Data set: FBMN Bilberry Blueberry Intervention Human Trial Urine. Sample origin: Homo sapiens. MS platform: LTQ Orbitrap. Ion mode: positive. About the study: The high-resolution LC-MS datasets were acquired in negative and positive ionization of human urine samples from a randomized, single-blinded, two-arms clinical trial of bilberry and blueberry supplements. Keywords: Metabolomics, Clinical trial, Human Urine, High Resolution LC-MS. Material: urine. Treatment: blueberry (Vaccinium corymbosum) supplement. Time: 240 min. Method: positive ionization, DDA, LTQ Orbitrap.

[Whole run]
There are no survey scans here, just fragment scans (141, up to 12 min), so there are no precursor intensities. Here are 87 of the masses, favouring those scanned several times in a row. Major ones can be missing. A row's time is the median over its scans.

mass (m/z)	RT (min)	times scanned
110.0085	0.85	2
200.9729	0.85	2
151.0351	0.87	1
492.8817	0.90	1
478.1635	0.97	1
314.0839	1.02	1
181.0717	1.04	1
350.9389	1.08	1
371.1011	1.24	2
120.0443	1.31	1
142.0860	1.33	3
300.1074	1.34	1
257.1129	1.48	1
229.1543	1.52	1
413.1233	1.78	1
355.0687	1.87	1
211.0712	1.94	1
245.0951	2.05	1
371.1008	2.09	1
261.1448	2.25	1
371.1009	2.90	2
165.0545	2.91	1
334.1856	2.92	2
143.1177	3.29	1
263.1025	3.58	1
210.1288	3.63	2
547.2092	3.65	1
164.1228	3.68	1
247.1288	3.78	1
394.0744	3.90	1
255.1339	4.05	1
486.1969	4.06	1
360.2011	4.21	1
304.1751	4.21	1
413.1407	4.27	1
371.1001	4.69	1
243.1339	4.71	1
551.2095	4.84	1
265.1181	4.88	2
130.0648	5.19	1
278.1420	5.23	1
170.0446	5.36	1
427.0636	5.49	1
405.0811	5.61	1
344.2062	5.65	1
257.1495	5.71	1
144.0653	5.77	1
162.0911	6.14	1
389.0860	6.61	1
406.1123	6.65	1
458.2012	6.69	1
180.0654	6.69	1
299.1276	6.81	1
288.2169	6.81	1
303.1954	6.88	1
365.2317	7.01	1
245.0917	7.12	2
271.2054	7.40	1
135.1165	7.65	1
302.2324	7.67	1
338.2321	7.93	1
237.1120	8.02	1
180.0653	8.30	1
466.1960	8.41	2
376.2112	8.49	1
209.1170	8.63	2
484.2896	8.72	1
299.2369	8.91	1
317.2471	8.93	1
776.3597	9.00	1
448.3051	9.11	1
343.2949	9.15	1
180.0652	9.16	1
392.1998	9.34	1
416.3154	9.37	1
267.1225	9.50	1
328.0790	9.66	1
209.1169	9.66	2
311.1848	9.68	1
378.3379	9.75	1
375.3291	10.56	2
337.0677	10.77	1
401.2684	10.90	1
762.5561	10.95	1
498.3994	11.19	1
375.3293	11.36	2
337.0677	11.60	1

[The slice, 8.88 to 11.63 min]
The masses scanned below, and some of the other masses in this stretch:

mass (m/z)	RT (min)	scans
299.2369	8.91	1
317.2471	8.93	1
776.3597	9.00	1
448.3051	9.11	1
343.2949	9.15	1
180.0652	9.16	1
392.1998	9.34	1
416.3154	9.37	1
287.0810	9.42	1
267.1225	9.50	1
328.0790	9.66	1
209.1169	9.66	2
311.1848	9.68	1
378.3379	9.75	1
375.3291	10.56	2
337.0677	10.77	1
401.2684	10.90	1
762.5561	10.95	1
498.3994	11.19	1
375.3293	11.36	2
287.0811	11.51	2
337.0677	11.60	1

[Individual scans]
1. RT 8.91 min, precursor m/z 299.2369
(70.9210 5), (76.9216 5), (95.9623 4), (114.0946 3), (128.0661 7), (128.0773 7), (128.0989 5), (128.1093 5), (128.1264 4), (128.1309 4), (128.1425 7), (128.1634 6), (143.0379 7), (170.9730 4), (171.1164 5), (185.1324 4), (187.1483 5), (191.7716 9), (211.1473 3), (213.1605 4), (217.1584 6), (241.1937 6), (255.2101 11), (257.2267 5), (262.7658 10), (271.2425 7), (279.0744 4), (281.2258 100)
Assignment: Best ion formula, uncertain: C21H31O+. Estimated probability 0.81.
Annotated peaks: 171.1164 = C13H15+; 187.1483 = C14H19+; 217.1584 = C15H21O+ (loss of C6H10); 241.1937 = C18H25+ (loss of C3H6O); 255.2101 = C19H27+ (loss of C2H4O); 257.2267 = C19H29+ (loss of C2H2O); 281.2258 = C21H29+ (loss of H2O)
Possible structures for C21H30O [M+H]+ (probability): 0.10 CC1(C)CCCC2(C)C3CCC(C31)C2C(O)c1ccccc1; 0.90 not listed

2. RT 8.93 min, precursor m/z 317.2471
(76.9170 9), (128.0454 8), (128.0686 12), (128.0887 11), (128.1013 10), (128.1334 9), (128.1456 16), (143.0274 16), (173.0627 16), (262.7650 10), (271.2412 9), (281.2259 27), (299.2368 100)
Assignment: C21H33O2+; most likely C21H32O2 as [M+H]+. No structure assigned. Estimated probability 0.84.
Annotated peaks: 271.2412 = C20H31+ (loss of CH2O2); 281.2259 = C21H29+ (loss of 2 H2O); 299.2368 = C21H31O+ (loss of H2O)
Possible structures for C21H32O2 [M+H]+ (probability): 0.39 5beta-pregnan-3,20-dione, CC(=O)C1CCC2C3CCC4CC(=O)CCC4(C)C3CCC12C; 0.19 pregnenolone, CC(=O)C1CCC2C3CC=C4CC(O)CCC4(C)C3CCC12C; 0.42 not listed

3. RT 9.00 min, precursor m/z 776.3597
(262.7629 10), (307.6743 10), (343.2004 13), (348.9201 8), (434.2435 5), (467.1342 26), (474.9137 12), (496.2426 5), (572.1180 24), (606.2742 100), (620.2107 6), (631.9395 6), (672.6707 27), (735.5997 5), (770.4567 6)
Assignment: [M+H]+ of C40H53N7O5S2, probably Cobicistat, CC(C)c1nc(CN(C)C(=O)NC(CCN2CCOCC2)C(=O)NC(CCC(Cc2ccccc2)NC(=O)OCc2cncs2)Cc2ccccc2)cs1. Estimated probability 0.87.
Possible structures for C40H53N7O5S2 [M+H]+ (probability): 0.87 Cobicistat, CC(C)c1nc(CN(C)C(=O)NC(CCN2CCOCC2)C(=O)NC(CCC(Cc2ccccc2)NC(=O)OCc2cncs2)Cc2ccccc2)cs1; 0.03 CC(C)c1nc(CN(C)C(=O)NC(CCN2CCC(O)C2)C(=O)NC(CCC(Cc2ccccc2)NC(=O)OCc2cncs2)Cc2ccccc2)cs1; 0.10 not listed

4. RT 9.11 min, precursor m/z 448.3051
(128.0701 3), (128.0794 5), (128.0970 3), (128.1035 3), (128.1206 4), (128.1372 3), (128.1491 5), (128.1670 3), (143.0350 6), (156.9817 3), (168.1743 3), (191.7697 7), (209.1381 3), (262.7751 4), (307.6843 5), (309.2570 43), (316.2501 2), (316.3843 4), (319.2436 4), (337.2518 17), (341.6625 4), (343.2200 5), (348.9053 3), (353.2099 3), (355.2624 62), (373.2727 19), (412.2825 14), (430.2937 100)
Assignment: C26H42NO5+; most likely C26H41NO5 as [M+H]+. No structure assigned. Estimated probability 0.92. Likely class: Steroids and steroid derivatives.
Annotated peaks: 309.2570 = C23H33+; 337.2518 = C24H33O+; 355.2624 = C24H35O2+ (loss of C2H7NO3); 373.2727 = C24H37O3+ (loss of C2H5NO2); 412.2825 = C26H38NO3+ (loss of 2 H2O); 430.2937 = C26H40NO4+ (loss of H2O)
Possible structures for C26H41NO5 [M+H]+ (probability): 0.18 CC(CCC(=O)NCC(=O)O)C1CCC2C3CCC4CC(O)CCC4(C)C3CC(=O)C12C (in silico); 0.82 not listed

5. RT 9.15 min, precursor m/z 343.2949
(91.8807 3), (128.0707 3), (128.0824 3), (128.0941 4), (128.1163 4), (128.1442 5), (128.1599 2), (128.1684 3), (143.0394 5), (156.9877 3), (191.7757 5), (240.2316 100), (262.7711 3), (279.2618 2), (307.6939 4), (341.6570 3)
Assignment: Best ion formula, uncertain: C19H39N2O3+. Estimated probability 0.90. Likely class: Carboxylic acids and derivatives.
Annotated peaks: 240.2316 = C15H30NO+

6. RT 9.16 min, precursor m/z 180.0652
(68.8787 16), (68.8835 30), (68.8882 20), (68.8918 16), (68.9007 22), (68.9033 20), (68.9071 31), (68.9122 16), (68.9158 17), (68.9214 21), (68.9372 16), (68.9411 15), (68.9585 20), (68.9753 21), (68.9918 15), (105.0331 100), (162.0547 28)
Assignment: [M+H]+ of C9H9NO3; probably Hippuric acid, O=C(O)CNC(=O)c1ccccc1 or a near isomer. Much of the strong signal is not assigned to this ion.

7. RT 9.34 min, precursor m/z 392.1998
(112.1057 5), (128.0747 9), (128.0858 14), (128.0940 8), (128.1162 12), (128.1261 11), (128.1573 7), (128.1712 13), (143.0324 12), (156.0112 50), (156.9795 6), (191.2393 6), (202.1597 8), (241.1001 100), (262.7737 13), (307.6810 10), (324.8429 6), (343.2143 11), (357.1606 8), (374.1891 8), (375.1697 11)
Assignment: C20H30N3O3S+; most likely C20H29N3O3S as [M+H]+. No structure assigned. Estimated probability 0.74.
Annotated peaks: 156.0112 = C6H6NO2S+; 241.1001 = C11H17N2O2S+; 374.1891 = C20H28N3O2S+ (loss of H2O)
Possible structures for C20H29N3O3S [M+H]+ (probability): 0.38 CC(C)CN(CC(O)C(N)Cc1ccccc1)S(=O)(=O)c1ccc(N)cc1; 0.07 CC(C)CN(CCC(N)Cc1ccc(O)cc1)S(=O)(=O)c1ccc(N)cc1 (in silico); 0.55 not listed

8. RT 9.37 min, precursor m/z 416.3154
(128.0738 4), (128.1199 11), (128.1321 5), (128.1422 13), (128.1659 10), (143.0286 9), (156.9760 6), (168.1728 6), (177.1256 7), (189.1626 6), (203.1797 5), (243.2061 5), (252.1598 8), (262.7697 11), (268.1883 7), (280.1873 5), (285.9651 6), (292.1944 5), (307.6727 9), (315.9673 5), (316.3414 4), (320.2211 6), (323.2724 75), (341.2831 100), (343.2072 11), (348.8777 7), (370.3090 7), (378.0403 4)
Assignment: The ion is C26H42NO3+. Estimated probability 1.00. Likely class: Steroids and steroid derivatives.
Annotated peaks: 128.1422 = C8H18N+; 189.1626 = C14H21+; 203.1797 = C15H23+; 252.1598 = C14H22NO3+; 320.2211 = C19H30NO3+ (loss of C7H12); 323.2724 = C24H35+ (loss of C2H7NO3); 341.2831 = C24H37O+ (loss of C2H5NO2); 370.3090 = C25H40NO+ (loss of CH2O2)

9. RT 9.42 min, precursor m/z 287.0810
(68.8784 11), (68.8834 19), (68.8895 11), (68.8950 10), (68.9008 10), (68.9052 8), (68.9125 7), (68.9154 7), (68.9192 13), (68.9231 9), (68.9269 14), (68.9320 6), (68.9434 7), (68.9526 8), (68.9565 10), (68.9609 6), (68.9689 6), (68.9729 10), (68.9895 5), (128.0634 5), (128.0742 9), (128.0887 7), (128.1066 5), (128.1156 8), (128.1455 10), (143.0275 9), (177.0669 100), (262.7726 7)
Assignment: Best ion formula, uncertain: C9H21O6P2+. A better scan would help confirm this. Estimated probability 0.72.
Annotated peaks: 177.0669 = C7H14O3P+
Possible structures for C9H20O6P2 [M+H]+ (probability): 0.24 CCC1(COP(C)(=O)OC)COP(C)(=O)OC1; 0.76 not listed

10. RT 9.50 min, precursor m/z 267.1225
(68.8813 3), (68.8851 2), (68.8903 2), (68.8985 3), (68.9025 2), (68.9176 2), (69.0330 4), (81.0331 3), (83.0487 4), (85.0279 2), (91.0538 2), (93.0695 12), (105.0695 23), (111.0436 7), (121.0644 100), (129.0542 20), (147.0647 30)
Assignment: The ion is C14H19O5+. Estimated probability 0.99.
Annotated peaks: 69.0330 = C4H5O+; 83.0487 = C5H7O+; 93.0695 = C7H9+; 105.0695 = C8H9+; 111.0436 = C6H7O2+; 121.0644 = C8H9O+; 129.0542 = C6H9O3+; 147.0647 = C6H11O4+

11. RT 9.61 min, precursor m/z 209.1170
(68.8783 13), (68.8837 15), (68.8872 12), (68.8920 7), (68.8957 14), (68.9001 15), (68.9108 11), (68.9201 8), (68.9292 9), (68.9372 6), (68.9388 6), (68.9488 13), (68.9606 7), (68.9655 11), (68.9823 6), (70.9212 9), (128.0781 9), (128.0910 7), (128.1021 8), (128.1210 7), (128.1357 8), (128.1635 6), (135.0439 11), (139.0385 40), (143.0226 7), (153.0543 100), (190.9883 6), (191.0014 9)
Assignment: The ion is C12H17O3+. Estimated probability 0.99.
Annotated peaks: 135.0439 = C8H7O2+ (loss of C4H10O); 139.0385 = C7H7O3+ (loss of C5H10); 153.0543 = C8H9O3+ (loss of C4H8)
Possible structures for C12H16O3 [M+H]+ (probability): 0.21 Primin, CCCCCC1=CC(=O)C=C(OC)C1=O; 0.79 not listed

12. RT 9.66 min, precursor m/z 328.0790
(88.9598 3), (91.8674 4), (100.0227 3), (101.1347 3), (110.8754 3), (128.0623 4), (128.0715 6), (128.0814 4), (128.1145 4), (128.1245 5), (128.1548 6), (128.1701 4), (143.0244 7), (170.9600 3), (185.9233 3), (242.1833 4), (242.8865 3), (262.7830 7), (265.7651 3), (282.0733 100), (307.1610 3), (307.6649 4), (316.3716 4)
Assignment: [M+H]+ of C15H12F3NO4, probably Fluazifop, CC(Oc1ccc(Oc2ccc(C(F)(F)F)cn2)cc1)C(=O)O. Estimated probability 0.88.
Annotated peaks: 282.0733 = C14H11F3NO2+ (loss of CH2O2)
Possible structures for C15H12F3NO4 [M+H]+ (probability): 0.88 Fluazifop, CC(Oc1ccc(Oc2ccc(C(F)(F)F)cn2)cc1)C(=O)O; 0.12 not listed

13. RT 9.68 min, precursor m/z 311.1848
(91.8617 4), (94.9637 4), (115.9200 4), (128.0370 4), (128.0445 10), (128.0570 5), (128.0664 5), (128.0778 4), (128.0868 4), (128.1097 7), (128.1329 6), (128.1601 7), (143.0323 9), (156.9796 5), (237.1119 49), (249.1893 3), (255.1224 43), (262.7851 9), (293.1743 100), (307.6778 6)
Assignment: C17H27O5+; most likely C17H26O5 as [M+H]+. No structure assigned. A better scan would help confirm this. Estimated probability 0.73.
Annotated peaks: 237.1119 = C13H17O4+ (loss of C4H10O); 255.1224 = C13H19O5+ (loss of C4H8); 293.1743 = C17H25O4+ (loss of H2O)

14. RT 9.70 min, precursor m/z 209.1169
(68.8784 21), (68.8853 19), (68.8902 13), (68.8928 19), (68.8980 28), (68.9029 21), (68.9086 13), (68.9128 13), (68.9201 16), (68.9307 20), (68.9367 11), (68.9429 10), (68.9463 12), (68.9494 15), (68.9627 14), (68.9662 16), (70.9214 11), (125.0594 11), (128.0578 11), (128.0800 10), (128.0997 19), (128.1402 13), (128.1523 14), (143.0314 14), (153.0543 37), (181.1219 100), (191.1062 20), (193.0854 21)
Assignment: The ion is C12H17O3+. A better scan would help confirm this. Much of the strong signal is not assigned to this ion.

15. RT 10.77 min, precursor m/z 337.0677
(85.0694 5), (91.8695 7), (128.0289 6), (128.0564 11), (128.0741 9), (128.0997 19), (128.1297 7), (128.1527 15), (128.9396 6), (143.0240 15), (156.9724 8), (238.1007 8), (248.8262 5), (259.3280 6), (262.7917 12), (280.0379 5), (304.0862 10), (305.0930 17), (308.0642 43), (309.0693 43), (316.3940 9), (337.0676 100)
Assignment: [M+H]+ of C23H12OS, probably O=c1c2ccccc2c2ccc3sc4ccccc4c4ccc1c2c34.

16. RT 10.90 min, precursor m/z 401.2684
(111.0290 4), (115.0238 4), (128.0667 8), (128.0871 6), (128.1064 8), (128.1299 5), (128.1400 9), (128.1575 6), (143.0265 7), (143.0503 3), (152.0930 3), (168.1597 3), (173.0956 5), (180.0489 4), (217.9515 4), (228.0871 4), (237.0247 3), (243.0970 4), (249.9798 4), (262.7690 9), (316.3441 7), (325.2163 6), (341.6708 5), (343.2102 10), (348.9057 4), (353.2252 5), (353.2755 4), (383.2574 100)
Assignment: Best ion formula, uncertain: C25H37O4+. Estimated probability 0.85.
Annotated peaks: 173.0956 = C12H13O+; 325.2163 = C22H29O2+ (loss of C3H8O2); 383.2574 = C25H35O3+ (loss of H2O)

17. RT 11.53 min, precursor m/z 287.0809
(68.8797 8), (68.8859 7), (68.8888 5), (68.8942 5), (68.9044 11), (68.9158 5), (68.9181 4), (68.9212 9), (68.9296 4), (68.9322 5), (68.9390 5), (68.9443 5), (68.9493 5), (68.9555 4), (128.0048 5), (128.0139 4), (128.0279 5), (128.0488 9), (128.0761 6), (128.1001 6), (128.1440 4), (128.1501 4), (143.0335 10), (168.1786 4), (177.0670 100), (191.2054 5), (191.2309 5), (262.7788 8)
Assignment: Best ion formula, uncertain: C9H21O6P2+. Estimated probability 0.56.
Annotated peaks: 177.0670 = C7H14O3P+
Possible structures for C9H20O6P2 [M+H]+ (probability): 0.38 CCC1(COP(C)(=O)OC)COP(C)(=O)OC1; 0.62 not listed

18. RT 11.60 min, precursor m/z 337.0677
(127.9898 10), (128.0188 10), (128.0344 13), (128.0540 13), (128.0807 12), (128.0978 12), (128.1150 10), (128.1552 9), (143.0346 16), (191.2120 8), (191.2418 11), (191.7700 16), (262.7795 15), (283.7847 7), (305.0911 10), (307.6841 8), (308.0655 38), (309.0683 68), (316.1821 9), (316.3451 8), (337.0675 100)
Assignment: Best ion formula, uncertain: C23H13OS+. A better scan would help confirm this.

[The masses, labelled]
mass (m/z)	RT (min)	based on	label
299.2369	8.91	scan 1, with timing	probably [M+H-H2O]+ of the molecule that gives 317.2471 (C21H32O2)
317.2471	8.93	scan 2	probably C21H32O2 [M+H]+
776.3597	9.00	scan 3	likely Cobicistat, C40H53N7O5S2 [M+H]+
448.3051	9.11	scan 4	probably C26H41NO5 [M+H]+
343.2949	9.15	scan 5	tentatively C19H39N2O3+
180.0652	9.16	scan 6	likely Hippuric acid or an isomer, C9H9NO3 [M+H]+ (the spectrum may be mixed)
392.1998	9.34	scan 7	probably C20H29N3O3S [M+H]+
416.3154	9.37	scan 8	C26H42NO3+
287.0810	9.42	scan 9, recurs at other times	tentatively C9H21O6P2+ (perhaps background, or a peak's tail)
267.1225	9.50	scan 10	C14H19O5+
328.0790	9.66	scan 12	likely Fluazifop, C15H12F3NO4 [M+H]+
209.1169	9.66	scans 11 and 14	C12H17O3+
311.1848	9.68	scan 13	probably C17H26O5 [M+H]+
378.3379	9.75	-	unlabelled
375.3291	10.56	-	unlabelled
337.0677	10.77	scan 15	likely O=c1c2ccccc2c2ccc3sc4ccccc4c4ccc1c2c34, C23H12OS [M+H]+
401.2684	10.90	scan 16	tentatively C25H37O4+
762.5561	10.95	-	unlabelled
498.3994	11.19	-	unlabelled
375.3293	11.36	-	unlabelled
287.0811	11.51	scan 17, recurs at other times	tentatively C9H21O6P2+ (perhaps background, or a peak's tail)
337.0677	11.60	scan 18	tentatively C23H13OS+

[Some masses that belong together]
- At 8.93 min, 2 masses probably come from one molecule, C21H32O2: 317.2471 [M+H]+ and 299.2369 [M+H-H2O]+.